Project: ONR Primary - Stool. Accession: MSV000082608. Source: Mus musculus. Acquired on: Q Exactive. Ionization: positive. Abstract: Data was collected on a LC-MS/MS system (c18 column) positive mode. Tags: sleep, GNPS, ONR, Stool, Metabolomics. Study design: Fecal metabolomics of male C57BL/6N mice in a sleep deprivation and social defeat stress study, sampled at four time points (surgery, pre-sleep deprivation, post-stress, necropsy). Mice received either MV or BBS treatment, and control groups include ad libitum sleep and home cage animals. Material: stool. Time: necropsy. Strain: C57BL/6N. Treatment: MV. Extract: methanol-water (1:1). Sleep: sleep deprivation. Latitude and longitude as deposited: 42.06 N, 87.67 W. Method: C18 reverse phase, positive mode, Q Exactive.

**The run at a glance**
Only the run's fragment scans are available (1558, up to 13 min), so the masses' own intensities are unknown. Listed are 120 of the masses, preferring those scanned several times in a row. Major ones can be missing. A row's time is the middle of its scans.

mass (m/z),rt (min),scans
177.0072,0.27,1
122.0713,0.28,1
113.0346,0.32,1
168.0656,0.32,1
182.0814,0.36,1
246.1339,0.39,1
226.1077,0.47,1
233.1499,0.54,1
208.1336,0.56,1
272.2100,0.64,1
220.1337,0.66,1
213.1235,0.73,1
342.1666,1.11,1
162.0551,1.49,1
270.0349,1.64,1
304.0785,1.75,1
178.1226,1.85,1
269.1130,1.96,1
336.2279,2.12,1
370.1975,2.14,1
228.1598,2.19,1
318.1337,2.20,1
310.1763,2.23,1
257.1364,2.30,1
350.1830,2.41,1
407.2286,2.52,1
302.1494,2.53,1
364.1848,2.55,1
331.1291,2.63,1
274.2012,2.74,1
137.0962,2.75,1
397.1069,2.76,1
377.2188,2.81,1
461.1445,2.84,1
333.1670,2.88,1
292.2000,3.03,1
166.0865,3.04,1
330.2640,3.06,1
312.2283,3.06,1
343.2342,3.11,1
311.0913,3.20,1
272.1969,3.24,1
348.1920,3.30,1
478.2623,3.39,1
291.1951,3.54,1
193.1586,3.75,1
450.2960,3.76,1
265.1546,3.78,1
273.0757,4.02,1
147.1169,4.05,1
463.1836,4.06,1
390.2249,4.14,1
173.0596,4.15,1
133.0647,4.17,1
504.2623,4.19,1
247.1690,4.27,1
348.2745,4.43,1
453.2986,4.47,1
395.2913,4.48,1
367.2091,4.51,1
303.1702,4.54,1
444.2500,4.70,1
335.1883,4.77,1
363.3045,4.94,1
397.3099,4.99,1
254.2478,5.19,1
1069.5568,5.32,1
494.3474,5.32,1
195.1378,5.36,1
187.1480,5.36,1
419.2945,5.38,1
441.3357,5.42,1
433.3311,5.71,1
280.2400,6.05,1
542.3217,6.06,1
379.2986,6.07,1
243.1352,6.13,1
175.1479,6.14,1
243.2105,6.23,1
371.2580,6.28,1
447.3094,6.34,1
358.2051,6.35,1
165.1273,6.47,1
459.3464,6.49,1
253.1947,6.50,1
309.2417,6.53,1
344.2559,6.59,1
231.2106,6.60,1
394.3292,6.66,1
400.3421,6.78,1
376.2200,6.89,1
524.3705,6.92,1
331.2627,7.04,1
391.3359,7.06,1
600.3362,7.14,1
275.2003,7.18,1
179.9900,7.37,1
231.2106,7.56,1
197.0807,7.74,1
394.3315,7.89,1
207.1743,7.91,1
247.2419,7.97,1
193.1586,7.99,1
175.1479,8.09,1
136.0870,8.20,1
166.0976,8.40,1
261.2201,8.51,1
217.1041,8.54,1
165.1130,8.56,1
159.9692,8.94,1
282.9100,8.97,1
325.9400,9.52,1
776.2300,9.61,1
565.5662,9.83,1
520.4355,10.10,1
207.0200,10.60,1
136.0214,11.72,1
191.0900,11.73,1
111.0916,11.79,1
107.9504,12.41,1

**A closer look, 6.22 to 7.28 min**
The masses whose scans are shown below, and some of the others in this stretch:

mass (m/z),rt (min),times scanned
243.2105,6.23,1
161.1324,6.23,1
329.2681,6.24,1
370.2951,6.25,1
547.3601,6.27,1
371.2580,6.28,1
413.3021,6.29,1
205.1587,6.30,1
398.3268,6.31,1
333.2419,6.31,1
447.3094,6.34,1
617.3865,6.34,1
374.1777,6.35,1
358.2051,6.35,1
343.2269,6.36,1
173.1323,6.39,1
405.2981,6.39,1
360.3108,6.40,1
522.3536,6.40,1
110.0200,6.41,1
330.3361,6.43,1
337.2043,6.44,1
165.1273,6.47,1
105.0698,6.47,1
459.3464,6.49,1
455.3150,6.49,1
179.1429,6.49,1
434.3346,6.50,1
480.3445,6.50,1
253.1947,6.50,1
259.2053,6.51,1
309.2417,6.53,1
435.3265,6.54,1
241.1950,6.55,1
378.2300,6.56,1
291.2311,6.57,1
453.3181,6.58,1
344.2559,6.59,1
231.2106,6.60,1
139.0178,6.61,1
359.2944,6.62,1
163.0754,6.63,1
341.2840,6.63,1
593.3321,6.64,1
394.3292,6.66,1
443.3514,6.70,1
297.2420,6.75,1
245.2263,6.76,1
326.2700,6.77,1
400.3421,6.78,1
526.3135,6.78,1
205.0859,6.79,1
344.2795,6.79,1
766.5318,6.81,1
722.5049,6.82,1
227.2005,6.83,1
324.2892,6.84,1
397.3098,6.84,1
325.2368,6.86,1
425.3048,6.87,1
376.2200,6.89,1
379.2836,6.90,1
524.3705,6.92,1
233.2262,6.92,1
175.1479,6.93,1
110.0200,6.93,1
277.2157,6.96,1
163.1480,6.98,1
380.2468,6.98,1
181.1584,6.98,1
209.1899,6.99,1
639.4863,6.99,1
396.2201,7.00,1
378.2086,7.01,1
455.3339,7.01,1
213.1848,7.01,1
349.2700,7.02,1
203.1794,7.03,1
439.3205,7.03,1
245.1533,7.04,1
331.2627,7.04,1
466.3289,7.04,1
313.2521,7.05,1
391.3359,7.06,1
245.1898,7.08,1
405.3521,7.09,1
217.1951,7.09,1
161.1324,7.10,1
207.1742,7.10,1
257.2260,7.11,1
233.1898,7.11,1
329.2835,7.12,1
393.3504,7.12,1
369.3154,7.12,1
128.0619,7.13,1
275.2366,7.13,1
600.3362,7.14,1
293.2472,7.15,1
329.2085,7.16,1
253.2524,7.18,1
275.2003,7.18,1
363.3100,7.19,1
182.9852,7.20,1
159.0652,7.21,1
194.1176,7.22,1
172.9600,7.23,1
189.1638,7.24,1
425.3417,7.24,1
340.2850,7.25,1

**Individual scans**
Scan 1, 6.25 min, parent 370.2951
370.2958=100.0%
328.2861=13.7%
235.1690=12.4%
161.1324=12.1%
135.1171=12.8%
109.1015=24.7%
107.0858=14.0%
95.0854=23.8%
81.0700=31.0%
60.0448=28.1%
Composition C21H40NO4+; not identified further. Estimated probability 0.93.
Peak formulas, by exact mass: m/z 370.2958 C21H40NO4+ (precursor) | m/z 328.2861 C19H38NO3+ (C2H2O lost) | m/z 161.1324 C12H17+ | m/z 135.1171 C10H15+ | m/z 109.1015 C8H13+ | m/z 107.0858 C8H11+ | m/z 95.0854 C7H11+ | m/z 81.0700 C6H9+ | m/z 60.0448 C2H6NO+

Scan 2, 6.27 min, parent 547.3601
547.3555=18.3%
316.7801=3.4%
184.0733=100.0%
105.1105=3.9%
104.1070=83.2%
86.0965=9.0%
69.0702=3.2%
Tentatively the lipid LPC 20:3 (C28H52NO7P, [M+H]+). The selected precursor is its M+1 isotope peak. Estimated probability 0.51.

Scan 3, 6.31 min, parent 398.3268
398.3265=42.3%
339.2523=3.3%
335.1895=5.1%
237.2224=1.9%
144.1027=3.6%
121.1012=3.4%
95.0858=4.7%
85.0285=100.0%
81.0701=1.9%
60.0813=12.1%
[M+H]+ of CAR 16:1, C23H43NO4 (rule-based lipid annotation).
Peak formulas, by exact mass: m/z 398.3265 C23H44NO4+ (precursor) | m/z 95.0858 C7H11+ | m/z 85.0285 C4H5O2+ | m/z 60.0813 C3H10N+

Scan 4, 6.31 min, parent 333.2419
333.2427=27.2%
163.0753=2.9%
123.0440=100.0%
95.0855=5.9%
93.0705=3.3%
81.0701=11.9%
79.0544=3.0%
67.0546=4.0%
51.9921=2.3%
Composition C21H33O3+; not identified further. Estimated probability 0.99.
Peak formulas, by exact mass: m/z 333.2427 C21H33O3+ (precursor) | m/z 123.0440 C7H7O2+ | m/z 95.0855 C7H11+ | m/z 81.0701 C6H9+

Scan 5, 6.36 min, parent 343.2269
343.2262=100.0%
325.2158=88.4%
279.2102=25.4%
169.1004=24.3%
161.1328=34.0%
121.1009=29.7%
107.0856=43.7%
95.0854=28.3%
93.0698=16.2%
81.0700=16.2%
Composition C22H31O3+; not identified further. Estimated probability 0.99.
Peak formulas, by exact mass: m/z 343.2262 C22H31O3+ (precursor) | m/z 325.2158 C22H29O2+ (H2O lost) | m/z 279.2102 C21H27+ (CH2O2 + H2O lost) | m/z 169.1004 C13H13+ (C9H18O3 lost) | m/z 161.1328 C12H17+ (C10H14O3 lost) | m/z 121.1009 C9H13+ | m/z 107.0856 C8H11+ | m/z 95.0854 C7H11+ | m/z 93.0698 C7H9+ | m/z 81.0700 C6H9+

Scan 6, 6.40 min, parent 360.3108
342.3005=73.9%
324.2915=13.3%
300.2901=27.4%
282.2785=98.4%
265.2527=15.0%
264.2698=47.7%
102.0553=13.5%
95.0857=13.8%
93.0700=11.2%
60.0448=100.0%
C20H41NO4, seen as [M+H]+: Cer 20:0;O3.
Peak formulas, by exact mass: m/z 342.3005 C20H40NO3+ (H2O lost) | m/z 300.2901 C18H38NO2+ (C2H4O2 lost) | m/z 282.2785 C18H36NO+ (C2H6O3 lost) | m/z 265.2527 C18H33O+ | m/z 264.2698 C18H34N+ | m/z 102.0553 C4H8NO2+ | m/z 95.0857 C7H11+ | m/z 93.0700 C7H9+ | m/z 60.0448 C2H6NO+

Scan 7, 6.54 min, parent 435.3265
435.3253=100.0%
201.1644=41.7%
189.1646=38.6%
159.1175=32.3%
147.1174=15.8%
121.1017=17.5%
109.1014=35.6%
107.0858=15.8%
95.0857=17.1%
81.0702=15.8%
Composition C30H43O2+; not identified further. Estimated probability 1.00. Class: Prenol lipids.
Peak formulas, by exact mass: m/z 435.3253 C30H43O2+ (precursor) | m/z 201.1644 C15H21+ | m/z 189.1646 C14H21+ | m/z 159.1175 C12H15+ | m/z 147.1174 C11H15+ | m/z 121.1017 C9H13+ | m/z 109.1014 C8H13+ | m/z 107.0858 C8H11+ | m/z 95.0857 C7H11+ | m/z 81.0702 C6H9+

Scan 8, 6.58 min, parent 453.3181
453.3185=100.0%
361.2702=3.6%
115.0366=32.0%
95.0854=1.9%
C24H46NaO6+; most likely C24H46O6 as [M+Na]+. No structure assigned. Estimated probability 0.96.
Peak formulas, by exact mass: m/z 453.3185 C24H46NaO6+ (precursor) | m/z 361.2702 C21H38NaO3+ (C3H8O3 lost) | m/z 115.0366 C3H8NaO3+ | m/z 95.0854 C7H11+

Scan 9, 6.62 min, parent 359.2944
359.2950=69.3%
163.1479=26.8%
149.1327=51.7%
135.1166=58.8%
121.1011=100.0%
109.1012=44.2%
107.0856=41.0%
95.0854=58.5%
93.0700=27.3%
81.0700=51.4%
Putatively Lithocholic acid (C24H40O3, [M+H-H2O]+): CC(CCC(=O)O)C1CCC2C3CCC4CC(O)CCC4(C)C3CCC12C. (Steroids and steroid derivatives).
Peak formulas, by exact mass: m/z 359.2950 C24H39O2+ (precursor) | m/z 163.1479 C12H19+ (C12H20O2 lost) | m/z 149.1327 C11H17+ | m/z 135.1166 C10H15+ | m/z 121.1011 C9H13+ | m/z 109.1012 C8H13+ | m/z 107.0856 C8H11+ | m/z 95.0854 C7H11+ | m/z 93.0700 C7H9+ | m/z 81.0700 C6H9+

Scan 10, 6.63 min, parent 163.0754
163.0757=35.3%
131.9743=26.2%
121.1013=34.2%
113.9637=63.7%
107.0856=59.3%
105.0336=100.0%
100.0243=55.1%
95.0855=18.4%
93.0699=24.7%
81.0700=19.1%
C10H11O2+; most likely C10H10O2 as [M+H]+. No structure assigned. Estimated probability 0.90.
Peak formulas, by exact mass: m/z 163.0757 C10H11O2+ (precursor) | m/z 107.0856 C8H11+ (C2O2 lost) | m/z 105.0336 C7H5O+ (C3H6O lost) | m/z 93.0699 C7H9+ (C3H2O2 lost) | m/z 81.0700 C6H9+ (C4H2O2 lost)
Candidates for C10H10O2 [M+H]+, with the chance of each: 0.47 Allyl benzoate, C=CCOC(=O)c1ccccc1 | 0.07 5-methylidene-4-oxatricyclo[5.2.1.02,6]dec-8-en-3-one, C=C1OC(=O)C2C3C=CC(C3)C12 | 0.07 Benzoylacetone, CC(=O)CC(=O)c1ccccc1 | 0.39 something else

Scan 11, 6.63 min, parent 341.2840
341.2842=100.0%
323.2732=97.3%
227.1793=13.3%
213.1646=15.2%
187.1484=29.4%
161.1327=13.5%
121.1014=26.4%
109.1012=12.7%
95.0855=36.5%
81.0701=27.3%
Composition C24H37O+; not identified further. Estimated probability 1.00. Class: Steroids and steroid derivatives.
Peak formulas, by exact mass: m/z 341.2842 C24H37O+ (precursor) | m/z 323.2732 C24H35+ (H2O lost) | m/z 227.1793 C17H23+ (C7H14O lost) | m/z 213.1646 C16H21+ (C8H16O lost) | m/z 187.1484 C14H19+ (C10H18O lost) | m/z 161.1327 C12H17+ (C12H20O lost) | m/z 121.1014 C9H13+ | m/z 109.1012 C8H13+ | m/z 95.0855 C7H11+ | m/z 81.0701 C6H9+

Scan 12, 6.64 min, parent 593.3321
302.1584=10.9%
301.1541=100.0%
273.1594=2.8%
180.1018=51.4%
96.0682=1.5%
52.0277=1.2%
Composition C33H45N4O6+; not identified further. Estimated probability 1.00. Class: Tetrapyrroles and derivatives.
Peak formulas, by exact mass: m/z 301.1541 C17H21N2O3+ | m/z 180.1018 C10H14NO2+

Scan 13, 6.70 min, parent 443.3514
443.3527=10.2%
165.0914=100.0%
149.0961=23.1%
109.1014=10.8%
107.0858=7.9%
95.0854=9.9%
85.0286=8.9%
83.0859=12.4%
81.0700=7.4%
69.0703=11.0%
Composition C29H47O3+; not identified further. Estimated probability 0.98. Class: Prenol lipids.
Peak formulas, by exact mass: m/z 443.3527 C29H47O3+ (precursor) | m/z 165.0914 C10H13O2+ | m/z 149.0961 C10H13O+ | m/z 109.1014 C8H13+ | m/z 107.0858 C8H11+ | m/z 95.0854 C7H11+ | m/z 85.0286 C4H5O2+ | m/z 83.0859 C6H11+ | m/z 81.0700 C6H9+ | m/z 69.0703 C5H9+
Candidates for C29H46O3 [M+H]+, with the chance of each: 0.28 CC(C)=CCCC(C)=CCCC(C)=CCCC(C)(O)CCc1c(C)c(O)c(C)c(C)c1O | 0.03 CC(=CCCC1(C)CCc2c(C)c(O)c(C)c(C)c2O1)CCC=C(C)CCCC(C)CO (in silico) | 0.69 something else

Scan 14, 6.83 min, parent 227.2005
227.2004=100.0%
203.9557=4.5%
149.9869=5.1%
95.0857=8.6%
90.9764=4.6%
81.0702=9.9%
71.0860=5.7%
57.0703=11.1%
Composition C14H27O2+; not identified further. Estimated probability 1.00. Class: Fatty Acyls.
Peak formulas, by exact mass: m/z 227.2004 C14H27O2+ (precursor) | m/z 95.0857 C7H11+ (C7H16O2 lost) | m/z 81.0702 C6H9+ (C8H18O2 lost) | m/z 71.0860 C5H11+ (C9H16O2 lost) | m/z 57.0703 C4H9+ (C10H18O2 lost)

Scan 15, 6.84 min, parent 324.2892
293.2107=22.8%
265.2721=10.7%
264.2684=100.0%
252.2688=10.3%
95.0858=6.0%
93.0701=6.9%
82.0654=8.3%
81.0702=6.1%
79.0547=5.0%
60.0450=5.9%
Composition C20H38NO2+; not identified further. Estimated probability 1.00.
Peak formulas, by exact mass: m/z 264.2684 C18H34N+ (C2H4O2 lost) | m/z 252.2688 C17H34N+ (C3H4O2 lost) | m/z 95.0858 C7H11+ | m/z 93.0701 C7H9+ | m/z 82.0654 C5H8N+ | m/z 81.0702 C6H9+ | m/z 79.0547 C6H7+ | m/z 60.0450 C2H6NO+

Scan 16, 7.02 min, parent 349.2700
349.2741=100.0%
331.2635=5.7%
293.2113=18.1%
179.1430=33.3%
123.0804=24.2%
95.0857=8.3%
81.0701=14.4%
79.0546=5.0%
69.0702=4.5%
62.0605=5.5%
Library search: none. No formula scored well. Fragments with one fitting formula: 123.0804 C8H11O+, 95.0857 C7H11+, 81.0701 C6H9+, 79.0546 C6H7+, 69.0702 C5H9+, 62.0605 C2H8NO+.

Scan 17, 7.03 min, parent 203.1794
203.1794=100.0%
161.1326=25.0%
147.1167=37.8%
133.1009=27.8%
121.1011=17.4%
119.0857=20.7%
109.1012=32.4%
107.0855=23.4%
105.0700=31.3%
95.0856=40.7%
Composition C15H23+; not identified further. Estimated probability 1.00.
Peak formulas, by exact mass: m/z 203.1794 C15H23+ (precursor) | m/z 161.1326 C12H17+ (C3H6 lost) | m/z 147.1167 C11H15+ (C4H8 lost) | m/z 133.1009 C10H13+ (C5H10 lost) | m/z 121.1011 C9H13+ (C6H10 lost) | m/z 119.0857 C9H11+ (C6H12 lost) | m/z 109.1012 C8H13+ (C7H10 lost) | m/z 107.0855 C8H11+ (C7H12 lost) | m/z 105.0700 C8H9+ (C7H14 lost) | m/z 95.0856 C7H11+ (C8H12 lost)

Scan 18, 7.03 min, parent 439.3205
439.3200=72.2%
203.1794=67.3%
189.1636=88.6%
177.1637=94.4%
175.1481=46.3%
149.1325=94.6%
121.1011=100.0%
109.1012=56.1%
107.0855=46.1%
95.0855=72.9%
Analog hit: 3-Hydroxy-11-ursen-28,13-olide | CC1CCC23CCC4(C)C5(C)CCC6C(C)(C)C(O)CCC6(C)C5C=CC4(OC2=O)C3C1C | [M+H-H2O]+ | delta +1.9793 | +O -CH2. That gives C29H43O3+. The formula is firmer than the structure.
Peak formulas, by exact mass: m/z 439.3200 C29H43O3+ (precursor) | m/z 203.1794 C15H23+ | m/z 189.1636 C14H21+ | m/z 177.1637 C13H21+ | m/z 175.1481 C13H19+ | m/z 149.1325 C11H17+ | m/z 121.1011 C9H13+ | m/z 109.1012 C8H13+ | m/z 107.0855 C8H11+ | m/z 95.0855 C7H11+

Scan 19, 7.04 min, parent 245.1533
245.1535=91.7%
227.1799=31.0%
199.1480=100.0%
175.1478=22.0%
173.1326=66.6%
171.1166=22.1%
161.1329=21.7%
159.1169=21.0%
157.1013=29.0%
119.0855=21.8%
Composition C16H21O2+; not identified further. Estimated probability 0.99.
Peak formulas, by exact mass: m/z 245.1535 C16H21O2+ (precursor) | m/z 199.1480 C15H19+ (CH2O2 lost) | m/z 175.1478 C13H19+ (C3H2O2 lost) | m/z 173.1326 C13H17+ (C3H4O2 lost) | m/z 171.1166 C13H15+ (C3H6O2 lost) | m/z 161.1329 C12H17+ (C4H4O2 lost) | m/z 159.1169 C12H15+ (C4H6O2 lost) | m/z 157.1013 C12H13+ (C4H8O2 lost) | m/z 119.0855 C9H11+ (C7H10O2 lost)

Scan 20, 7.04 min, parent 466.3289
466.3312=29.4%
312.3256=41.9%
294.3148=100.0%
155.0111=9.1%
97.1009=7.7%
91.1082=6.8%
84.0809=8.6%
C23H49NO6P+; most likely C23H48NO6P as [M+H]+. No structure assigned. Estimated probability 0.94. Class: Glycerophospholipids.
Peak formulas, by exact mass: m/z 466.3312 C23H49NO6P+ (precursor) | m/z 312.3256 C20H42NO+ (C3H7O5P lost) | m/z 294.3148 C20H40N+ (C3H9O6P lost) | m/z 155.0111 C3H8O5P+ | m/z 97.1009 C7H13+ | m/z 84.0809 C5H10N+
Candidates for C23H48NO6P [M+H]+, with the chance of each: 0.09 CCCCCCCCC=CCCCCCCCCNCCOP(=O)(O)OCC(O)CO (in silico) | 0.91 something else

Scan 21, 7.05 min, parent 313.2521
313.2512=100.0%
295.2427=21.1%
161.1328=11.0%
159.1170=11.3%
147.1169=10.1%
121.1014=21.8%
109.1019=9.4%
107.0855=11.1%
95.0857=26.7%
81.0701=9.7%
Composition C22H33O+; not identified further. Estimated probability 0.99.
Peak formulas, by exact mass: m/z 313.2512 C22H33O+ (precursor) | m/z 295.2427 C22H31+ (H2O lost) | m/z 161.1328 C12H17+ (C10H16O lost) | m/z 159.1170 C12H15+ (C10H18O lost) | m/z 147.1169 C11H15+ (C11H18O lost) | m/z 121.1014 C9H13+ (C13H20O lost) | m/z 109.1019 C8H13+ | m/z 107.0855 C8H11+ | m/z 95.0857 C7H11+ | m/z 81.0701 C6H9+

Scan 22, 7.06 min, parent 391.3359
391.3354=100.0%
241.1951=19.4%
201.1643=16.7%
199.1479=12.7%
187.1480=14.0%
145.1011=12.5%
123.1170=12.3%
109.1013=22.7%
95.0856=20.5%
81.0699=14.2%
Composition C29H43+; not identified further. This ion alone may not settle the call. Estimated probability 0.94.
Peak formulas, by exact mass: m/z 391.3354 C29H43+ (precursor) | m/z 241.1951 C18H25+ (C11H18 lost) | m/z 201.1643 C15H21+ (C14H22 lost) | m/z 199.1479 C15H19+ (C14H24 lost) | m/z 187.1480 C14H19+ | m/z 145.1011 C11H13+ | m/z 123.1170 C9H15+ | m/z 109.1013 C8H13+ | m/z 95.0856 C7H11+ | m/z 81.0699 C6H9+

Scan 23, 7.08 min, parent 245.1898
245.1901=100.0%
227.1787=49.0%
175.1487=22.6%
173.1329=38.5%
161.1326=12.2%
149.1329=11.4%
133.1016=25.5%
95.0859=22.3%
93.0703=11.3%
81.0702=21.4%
Composition C17H25O+; not identified further. Estimated probability 0.99.
Peak formulas, by exact mass: m/z 245.1901 C17H25O+ (precursor) | m/z 227.1787 C17H23+ (H2O lost) | m/z 175.1487 C13H19+ (C4H6O lost) | m/z 173.1329 C13H17+ (C4H8O lost) | m/z 161.1326 C12H17+ (C5H8O lost) | m/z 149.1329 C11H17+ (C6H8O lost) | m/z 133.1016 C10H13+ (C7H12O lost) | m/z 95.0859 C7H11+ (C10H14O lost) | m/z 93.0703 C7H9+ (C10H16O lost) | m/z 81.0702 C6H9+ (C11H16O lost)

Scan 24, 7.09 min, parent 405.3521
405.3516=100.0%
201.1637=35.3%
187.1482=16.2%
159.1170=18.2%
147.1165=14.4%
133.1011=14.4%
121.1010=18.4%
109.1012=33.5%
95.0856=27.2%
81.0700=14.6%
Composition C30H45+; not identified further. Estimated probability 0.98.
Peak formulas, by exact mass: m/z 405.3516 C30H45+ (precursor) | m/z 201.1637 C15H21+ | m/z 187.1482 C14H19+ | m/z 159.1170 C12H15+ | m/z 147.1165 C11H15+ | m/z 133.1011 C10H13+ | m/z 121.1010 C9H13+ | m/z 109.1012 C8H13+ | m/z 95.0856 C7H11+ | m/z 81.0700 C6H9+

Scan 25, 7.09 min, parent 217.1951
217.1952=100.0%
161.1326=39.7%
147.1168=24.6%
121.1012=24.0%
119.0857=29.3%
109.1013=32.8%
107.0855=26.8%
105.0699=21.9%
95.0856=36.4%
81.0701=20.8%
Composition C16H25+; not identified further. Estimated probability 1.00.
Peak formulas, by exact mass: m/z 217.1952 C16H25+ (precursor) | m/z 161.1326 C12H17+ (C4H8 lost) | m/z 147.1168 C11H15+ (C5H10 lost) | m/z 121.1012 C9H13+ (C7H12 lost) | m/z 119.0857 C9H11+ (C7H14 lost) | m/z 109.1013 C8H13+ (C8H12 lost) | m/z 107.0855 C8H11+ (C8H14 lost) | m/z 105.0699 C8H9+ (C8H16 lost) | m/z 95.0856 C7H11+ (C9H14 lost) | m/z 81.0701 C6H9+ (C10H16 lost)

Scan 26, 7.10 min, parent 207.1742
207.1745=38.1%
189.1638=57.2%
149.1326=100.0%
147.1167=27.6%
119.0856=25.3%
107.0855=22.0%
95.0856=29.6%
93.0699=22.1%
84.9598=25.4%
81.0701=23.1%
Composition C14H23O+; not identified further. Estimated probability 1.00.
Peak formulas, by exact mass: m/z 207.1745 C14H23O+ (precursor) | m/z 189.1638 C14H21+ (H2O lost) | m/z 149.1326 C11H17+ (C3H6O lost) | m/z 147.1167 C11H15+ (C3H8O lost) | m/z 119.0856 C9H11+ (C5H12O lost) | m/z 107.0855 C8H11+ (C6H12O lost) | m/z 95.0856 C7H11+ (C7H12O lost) | m/z 93.0699 C7H9+ (C7H14O lost) | m/z 81.0701 C6H9+ (C8H14O lost)
Candidates for C14H22O [M+H]+, with the chance of each: 0.10 alpha-Irone, CC(=O)C=CC1C(C)=CCC(C)C1(C)C | 0.90 something else

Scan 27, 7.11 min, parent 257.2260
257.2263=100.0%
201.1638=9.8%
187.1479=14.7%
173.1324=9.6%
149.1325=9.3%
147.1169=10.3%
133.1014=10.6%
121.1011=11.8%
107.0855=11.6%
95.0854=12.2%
Composition C19H29+; not identified further. Estimated probability 1.00.
Peak formulas, by exact mass: m/z 257.2263 C19H29+ (precursor) | m/z 201.1638 C15H21+ (C4H8 lost) | m/z 187.1479 C14H19+ (C5H10 lost) | m/z 173.1324 C13H17+ (C6H12 lost) | m/z 149.1325 C11H17+ (C8H12 lost) | m/z 147.1169 C11H15+ (C8H14 lost) | m/z 133.1014 C10H13+ (C9H16 lost) | m/z 121.1011 C9H13+ (C10H16 lost) | m/z 107.0855 C8H11+ (C11H18 lost) | m/z 95.0854 C7H11+ (C12H18 lost)

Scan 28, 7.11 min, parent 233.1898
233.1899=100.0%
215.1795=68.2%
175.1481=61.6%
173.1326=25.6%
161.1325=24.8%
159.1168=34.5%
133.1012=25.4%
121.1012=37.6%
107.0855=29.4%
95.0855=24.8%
Composition C16H25O+; not identified further. Estimated probability 1.00.
Peak formulas, by exact mass: m/z 233.1899 C16H25O+ (precursor) | m/z 215.1795 C16H23+ (H2O lost) | m/z 175.1481 C13H19+ (C3H6O lost) | m/z 173.1326 C13H17+ (C3H8O lost) | m/z 161.1325 C12H17+ (C4H8O lost) | m/z 159.1168 C12H15+ (C4H10O lost) | m/z 133.1012 C10H13+ (C6H12O lost) | m/z 121.1012 C9H13+ (C7H12O lost) | m/z 107.0855 C8H11+ (C8H14O lost) | m/z 95.0855 C7H11+ (C9H14O lost)

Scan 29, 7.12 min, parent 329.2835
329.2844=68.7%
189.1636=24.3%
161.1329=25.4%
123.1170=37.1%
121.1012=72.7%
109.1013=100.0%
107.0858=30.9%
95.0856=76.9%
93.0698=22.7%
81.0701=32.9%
Composition C23H37O+; not identified further. Estimated probability 0.92.
Peak formulas, by exact mass: m/z 329.2844 C23H37O+ (precursor) | m/z 189.1636 C14H21+ (C9H16O lost) | m/z 161.1329 C12H17+ (C11H20O lost) | m/z 123.1170 C9H15+ | m/z 121.1012 C9H13+ | m/z 109.1013 C8H13+ | m/z 107.0858 C8H11+ | m/z 95.0856 C7H11+ | m/z 93.0698 C7H9+ | m/z 81.0701 C6H9+

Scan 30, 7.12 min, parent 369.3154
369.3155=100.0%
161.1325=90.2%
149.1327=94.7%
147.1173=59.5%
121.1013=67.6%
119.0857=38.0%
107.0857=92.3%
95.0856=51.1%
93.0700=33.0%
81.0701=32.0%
Composition C26H41O+; not identified further. Estimated probability 0.99.
Peak formulas, by exact mass: m/z 369.3155 C26H41O+ (precursor) | m/z 161.1325 C12H17+ | m/z 149.1327 C11H17+ | m/z 147.1173 C11H15+ | m/z 121.1013 C9H13+ | m/z 119.0857 C9H11+ | m/z 107.0857 C8H11+ | m/z 95.0856 C7H11+ | m/z 93.0700 C7H9+ | m/z 81.0701 C6H9+

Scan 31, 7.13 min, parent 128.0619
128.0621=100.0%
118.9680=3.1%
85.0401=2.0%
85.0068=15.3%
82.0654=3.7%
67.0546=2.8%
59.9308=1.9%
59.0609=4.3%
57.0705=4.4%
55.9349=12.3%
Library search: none. No formula scored well. Fragments with one fitting formula: 67.0546 C5H7+.

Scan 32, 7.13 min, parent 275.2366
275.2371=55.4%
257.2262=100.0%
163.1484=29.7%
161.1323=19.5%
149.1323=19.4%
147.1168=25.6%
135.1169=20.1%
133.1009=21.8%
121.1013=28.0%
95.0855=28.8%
C19H31O+; most likely C19H30O as [M+H]+. No structure assigned. Estimated probability 0.72.
Peak formulas, by exact mass: m/z 275.2371 C19H31O+ (precursor) | m/z 257.2262 C19H29+ (H2O lost) | m/z 163.1484 C12H19+ (C7H12O lost) | m/z 161.1323 C12H17+ (C7H14O lost) | m/z 149.1323 C11H17+ (C8H14O lost) | m/z 147.1168 C11H15+ (C8H16O lost) | m/z 135.1169 C10H15+ (C9H16O lost) | m/z 133.1009 C10H13+ (C9H18O lost) | m/z 121.1013 C9H13+ (C10H18O lost) | m/z 95.0855 C7H11+ (C12H20O lost)
Candidates for C19H30O [M+H]+, with the chance of each: 0.23 Androstenol, CC12C=CCC1C1CCC3CC(O)CCC3(C)C1CC2 | 0.04 C=C1CCCC2(C)C1CCC13CCC(CC12)C(C)(O)C3 | 0.73 something else

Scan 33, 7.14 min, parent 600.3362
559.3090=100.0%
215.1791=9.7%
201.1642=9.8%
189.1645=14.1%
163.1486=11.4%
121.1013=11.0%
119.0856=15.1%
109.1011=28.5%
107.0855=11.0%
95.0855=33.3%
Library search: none. Formula candidates: C30H50NO11+ 0.46. Fragments with one fitting formula: 163.1486 C12H19+, 121.1013 C9H13+, 119.0856 C9H11+, 109.1011 C8H13+, 107.0855 C8H11+, 95.0855 C7H11+.

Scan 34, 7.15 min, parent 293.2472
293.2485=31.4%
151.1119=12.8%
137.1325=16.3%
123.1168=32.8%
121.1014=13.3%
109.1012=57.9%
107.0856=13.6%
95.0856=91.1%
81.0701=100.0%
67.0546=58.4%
Tentatively the lipid FA 18:3 methyl ester (C19H32O2, [M+H]+). Estimated probability 0.84.
Peak formulas, by exact mass: m/z 293.2485 C19H33O2+ (precursor) | m/z 151.1119 C10H15O+ (C9H18O lost) | m/z 137.1325 C10H17+ (C9H16O2 lost) | m/z 123.1168 C9H15+ (C10H18O2 lost) | m/z 121.1014 C9H13+ (C10H20O2 lost) | m/z 109.1012 C8H13+ (C11H20O2 lost) | m/z 107.0856 C8H11+ (C11H22O2 lost) | m/z 95.0856 C7H11+ (C12H22O2 lost) | m/z 81.0701 C6H9+ | m/z 67.0546 C5H7+

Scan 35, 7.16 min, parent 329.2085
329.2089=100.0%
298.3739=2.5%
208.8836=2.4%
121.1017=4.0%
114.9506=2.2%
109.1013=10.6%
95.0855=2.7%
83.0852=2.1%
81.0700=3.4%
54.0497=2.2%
Ion formula probably C19H30NaO3+. Estimated probability 0.50.
Peak formulas, by exact mass: m/z 329.2089 C19H30NaO3+ (precursor) | m/z 121.1017 C9H13+ | m/z 109.1013 C8H13+ | m/z 95.0855 C7H11+ | m/z 83.0852 C6H11+ | m/z 81.0700 C6H9+
Candidates for C19H30O3 [M+Na]+, with the chance of each: 0.16 4-(Dodecyloxy)benzoic acid, CCCCCCCCCCCCOc1ccc(C(=O)O)cc1 | 0.84 something else

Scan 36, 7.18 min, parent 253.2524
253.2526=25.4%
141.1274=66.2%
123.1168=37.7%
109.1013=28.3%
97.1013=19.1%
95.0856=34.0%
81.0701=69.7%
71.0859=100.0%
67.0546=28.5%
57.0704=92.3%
Composition C17H33O+; not identified further. Estimated probability 1.00. Class: Fatty Acyls.
Peak formulas, by exact mass: m/z 253.2526 C17H33O+ (precursor) | m/z 141.1274 C9H17O+ (C8H16 lost) | m/z 123.1168 C9H15+ (C8H18O lost) | m/z 109.1013 C8H13+ (C9H20O lost) | m/z 97.1013 C7H13+ (C10H20O lost) | m/z 95.0856 C7H11+ (C10H22O lost) | m/z 81.0701 C6H9+ (C11H24O lost) | m/z 71.0859 C5H11+ (C12H22O lost) | m/z 67.0546 C5H7+ (C12H26O lost) | m/z 57.0704 C4H9+ (C13H24O lost)

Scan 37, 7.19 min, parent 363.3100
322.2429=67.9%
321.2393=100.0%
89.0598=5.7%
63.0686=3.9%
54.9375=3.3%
Composition C20H43O5+; not identified further. This scan alone may not settle the call. Much of the strong signal is not assigned to this ion.

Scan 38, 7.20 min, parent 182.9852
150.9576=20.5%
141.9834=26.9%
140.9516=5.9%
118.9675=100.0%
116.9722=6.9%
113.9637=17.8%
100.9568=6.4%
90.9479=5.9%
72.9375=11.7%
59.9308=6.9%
Likely inorganic or metal-containing ion. Estimated probability 0.80.

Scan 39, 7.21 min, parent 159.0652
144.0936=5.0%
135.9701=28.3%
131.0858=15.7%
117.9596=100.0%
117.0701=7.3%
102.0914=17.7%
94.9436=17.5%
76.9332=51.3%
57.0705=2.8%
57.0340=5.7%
Likely inorganic or metal-containing ion. This scan alone may not settle the call. Estimated probability 0.78.

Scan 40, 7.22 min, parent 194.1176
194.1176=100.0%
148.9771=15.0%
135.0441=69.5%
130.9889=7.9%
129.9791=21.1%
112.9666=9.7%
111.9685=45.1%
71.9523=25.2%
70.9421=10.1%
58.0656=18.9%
Tentatively (4-carboxyphenyl)methyl-trimethylazanium, C[N+](C)(C)Cc1ccc(C(=O)O)cc1 (C11H16NO2, [M]+).

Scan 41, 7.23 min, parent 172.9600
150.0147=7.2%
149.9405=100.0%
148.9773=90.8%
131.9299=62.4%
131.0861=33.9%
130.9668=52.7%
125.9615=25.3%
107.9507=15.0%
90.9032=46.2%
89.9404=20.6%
Likely inorganic or metal-containing ion. Estimated probability 0.80.

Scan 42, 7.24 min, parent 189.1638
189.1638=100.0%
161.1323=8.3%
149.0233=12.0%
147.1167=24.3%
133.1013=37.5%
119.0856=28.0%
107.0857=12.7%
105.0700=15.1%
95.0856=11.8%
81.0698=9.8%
Composition C14H21+; not identified further. Estimated probability 1.00.
Peak formulas, by exact mass: m/z 189.1638 C14H21+ (precursor) | m/z 161.1323 C12H17+ (C2H4 lost) | m/z 147.1167 C11H15+ (C3H6 lost) | m/z 133.1013 C10H13+ (C4H8 lost) | m/z 119.0856 C9H11+ (C5H10 lost) | m/z 107.0857 C8H11+ (C6H10 lost) | m/z 105.0700 C8H9+ (C6H12 lost) | m/z 95.0856 C7H11+ (C7H10 lost) | m/z 81.0698 C6H9+ (C8H12 lost)
Candidates for C14H22O [M+H-H2O]+, with the chance of each: 0.09 C=C(C)C1CCC2(C)CCC(O)C=C2C1 | 0.03 CC1(O)CCC2C=CCC3C(C21)C3(C)C (in silico) | 0.03 CC1=CC2(C=CC(C)O2)C(C(C)C)CC1 | 0.85 something else

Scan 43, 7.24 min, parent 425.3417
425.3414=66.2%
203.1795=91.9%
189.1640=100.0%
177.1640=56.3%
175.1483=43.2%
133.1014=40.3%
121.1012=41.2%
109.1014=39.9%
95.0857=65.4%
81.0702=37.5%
Composition C29H45O2+; not identified further. Estimated probability 0.90. Class: Prenol lipids.
Peak formulas, by exact mass: m/z 425.3414 C29H45O2+ (precursor) | m/z 203.1795 C15H23+ | m/z 189.1640 C14H21+ | m/z 177.1640 C13H21+ | m/z 175.1483 C13H19+ | m/z 133.1014 C10H13+ | m/z 121.1012 C9H13+ | m/z 109.1014 C8H13+ | m/z 95.0857 C7H11+ | m/z 81.0702 C6H9+

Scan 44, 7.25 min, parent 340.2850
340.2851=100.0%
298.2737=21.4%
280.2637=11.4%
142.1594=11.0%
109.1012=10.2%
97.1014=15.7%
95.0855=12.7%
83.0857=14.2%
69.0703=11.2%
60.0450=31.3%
Composition C20H38NO3+; not identified further. Estimated probability 1.00.
Peak formulas, by exact mass: m/z 340.2851 C20H38NO3+ (precursor) | m/z 298.2737 C18H36NO2+ (C2H2O lost) | m/z 280.2637 C18H34NO+ (C2H4O2 lost) | m/z 142.1594 C9H20N+ (C11H18O3 lost) | m/z 109.1012 C8H13+ | m/z 97.1014 C7H13+ | m/z 95.0855 C7H11+ | m/z 83.0857 C6H11+ | m/z 69.0703 C5H9+ | m/z 60.0450 C2H6NO+

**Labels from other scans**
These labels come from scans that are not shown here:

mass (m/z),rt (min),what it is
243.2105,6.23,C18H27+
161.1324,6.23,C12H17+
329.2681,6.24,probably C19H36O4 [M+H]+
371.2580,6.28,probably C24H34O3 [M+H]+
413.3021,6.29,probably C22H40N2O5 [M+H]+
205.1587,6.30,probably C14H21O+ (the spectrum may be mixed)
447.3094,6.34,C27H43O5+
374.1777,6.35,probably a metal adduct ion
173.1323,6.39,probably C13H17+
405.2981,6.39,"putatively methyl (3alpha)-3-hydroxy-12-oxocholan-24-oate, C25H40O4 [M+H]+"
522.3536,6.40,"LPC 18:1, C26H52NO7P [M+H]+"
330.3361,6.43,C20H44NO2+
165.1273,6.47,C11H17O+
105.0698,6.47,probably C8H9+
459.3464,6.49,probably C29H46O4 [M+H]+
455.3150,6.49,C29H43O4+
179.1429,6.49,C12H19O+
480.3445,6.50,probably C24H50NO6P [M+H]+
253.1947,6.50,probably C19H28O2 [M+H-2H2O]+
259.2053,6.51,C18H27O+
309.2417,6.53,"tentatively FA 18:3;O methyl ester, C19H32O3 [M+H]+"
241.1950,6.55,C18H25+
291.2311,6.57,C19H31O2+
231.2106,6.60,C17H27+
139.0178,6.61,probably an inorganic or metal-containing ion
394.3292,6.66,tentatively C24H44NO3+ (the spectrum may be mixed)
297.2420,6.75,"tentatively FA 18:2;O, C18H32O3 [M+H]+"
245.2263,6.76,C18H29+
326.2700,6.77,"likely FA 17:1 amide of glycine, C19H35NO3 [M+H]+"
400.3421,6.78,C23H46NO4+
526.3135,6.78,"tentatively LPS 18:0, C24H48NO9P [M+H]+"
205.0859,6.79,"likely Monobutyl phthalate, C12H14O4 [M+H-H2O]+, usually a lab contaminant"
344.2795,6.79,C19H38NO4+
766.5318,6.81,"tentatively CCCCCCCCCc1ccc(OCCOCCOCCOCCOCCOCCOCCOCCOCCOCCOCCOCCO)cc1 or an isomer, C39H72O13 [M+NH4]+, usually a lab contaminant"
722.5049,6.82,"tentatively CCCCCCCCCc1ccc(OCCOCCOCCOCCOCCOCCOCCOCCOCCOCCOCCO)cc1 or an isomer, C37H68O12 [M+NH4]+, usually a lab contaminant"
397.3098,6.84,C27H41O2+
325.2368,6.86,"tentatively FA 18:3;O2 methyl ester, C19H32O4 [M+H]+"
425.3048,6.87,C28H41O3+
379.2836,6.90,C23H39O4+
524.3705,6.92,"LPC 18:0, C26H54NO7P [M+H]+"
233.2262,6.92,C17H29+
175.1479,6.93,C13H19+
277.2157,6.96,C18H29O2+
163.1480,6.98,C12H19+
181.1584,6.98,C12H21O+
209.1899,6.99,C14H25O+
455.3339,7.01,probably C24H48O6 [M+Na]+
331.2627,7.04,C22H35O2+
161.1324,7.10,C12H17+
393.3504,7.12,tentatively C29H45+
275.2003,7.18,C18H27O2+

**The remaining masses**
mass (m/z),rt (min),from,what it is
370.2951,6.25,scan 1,C21H40NO4+
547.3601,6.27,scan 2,perhaps an isotope peak of C28H53NO7P+
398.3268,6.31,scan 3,"CAR 16:1, C23H43NO4 [M+H]+"
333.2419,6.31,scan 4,C21H33O3+
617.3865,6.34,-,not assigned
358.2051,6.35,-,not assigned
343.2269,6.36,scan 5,C22H31O3+
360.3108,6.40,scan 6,"putatively Cer 20:0;O3, C20H41NO4 [M+H]+"
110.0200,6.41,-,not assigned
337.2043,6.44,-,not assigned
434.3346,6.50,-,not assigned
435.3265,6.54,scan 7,C30H43O2+
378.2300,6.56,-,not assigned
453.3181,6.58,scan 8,probably C24H46O6 [M+Na]+
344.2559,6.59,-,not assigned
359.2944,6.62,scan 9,"putatively Lithocholic acid, C24H40O3 [M+H-H2O]+"
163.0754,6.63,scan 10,probably C10H10O2 [M+H]+
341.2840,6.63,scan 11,C24H37O+
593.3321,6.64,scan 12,C33H45N4O6+
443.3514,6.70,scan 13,C29H47O3+
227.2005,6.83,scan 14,C14H27O2+
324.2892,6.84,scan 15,C20H38NO2+
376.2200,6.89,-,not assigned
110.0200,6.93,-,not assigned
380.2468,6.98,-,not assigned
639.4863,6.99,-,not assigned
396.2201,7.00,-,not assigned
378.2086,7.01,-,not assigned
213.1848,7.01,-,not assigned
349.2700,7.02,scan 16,not assigned
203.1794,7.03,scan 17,C15H23+
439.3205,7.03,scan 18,C29H43O3+
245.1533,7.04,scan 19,C16H21O2+
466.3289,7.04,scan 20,probably C23H48NO6P [M+H]+
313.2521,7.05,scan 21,C22H33O+
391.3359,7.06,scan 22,probably C29H43+
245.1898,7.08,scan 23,C17H25O+
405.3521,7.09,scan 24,C30H45+
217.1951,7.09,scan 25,C16H25+
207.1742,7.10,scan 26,C14H23O+
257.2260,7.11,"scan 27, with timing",probably [M+H-2H2O]+ of the molecule that gives 293.2472 (tentatively FA 18:3 methyl ester)
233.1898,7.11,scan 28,C16H25O+
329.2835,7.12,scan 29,C23H37O+
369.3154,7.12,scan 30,C26H41O+
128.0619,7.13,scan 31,not assigned
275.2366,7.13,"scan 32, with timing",probably [M+H-H2O]+ of the molecule that gives 293.2472 (tentatively FA 18:3 methyl ester)
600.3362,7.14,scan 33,not assigned
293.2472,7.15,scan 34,"tentatively FA 18:3 methyl ester, C19H32O2 [M+H]+"
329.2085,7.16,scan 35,tentatively C19H30NaO3+
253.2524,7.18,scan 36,C17H33O+
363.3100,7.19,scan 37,probably C20H43O5+ (the spectrum may be mixed)
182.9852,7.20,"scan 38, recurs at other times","probably an inorganic or metal-containing ion (perhaps background, or a peak's tail)"
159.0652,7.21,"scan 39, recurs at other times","probably an inorganic or metal-containing ion (perhaps background, or a peak's tail)"
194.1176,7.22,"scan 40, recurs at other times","tentatively (4-carboxyphenyl)methyl-trimethylazanium, C11H16NO2 [M]+, usually a lab contaminant (perhaps background, or a peak's tail)"
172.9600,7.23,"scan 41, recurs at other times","probably an inorganic or metal-containing ion (perhaps background, or a peak's tail)"
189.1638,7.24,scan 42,C14H21+
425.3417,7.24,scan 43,C29H45O2+
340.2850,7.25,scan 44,C20H38NO3+

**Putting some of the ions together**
- At 7.15 min, 3 masses probably come from one molecule, tentatively FA 18:3 methyl ester (C19H32O2): 293.2472 [M+H]+, 275.2366 [M+H-H2O]+ and 257.2260 [M+H-2H2O]+.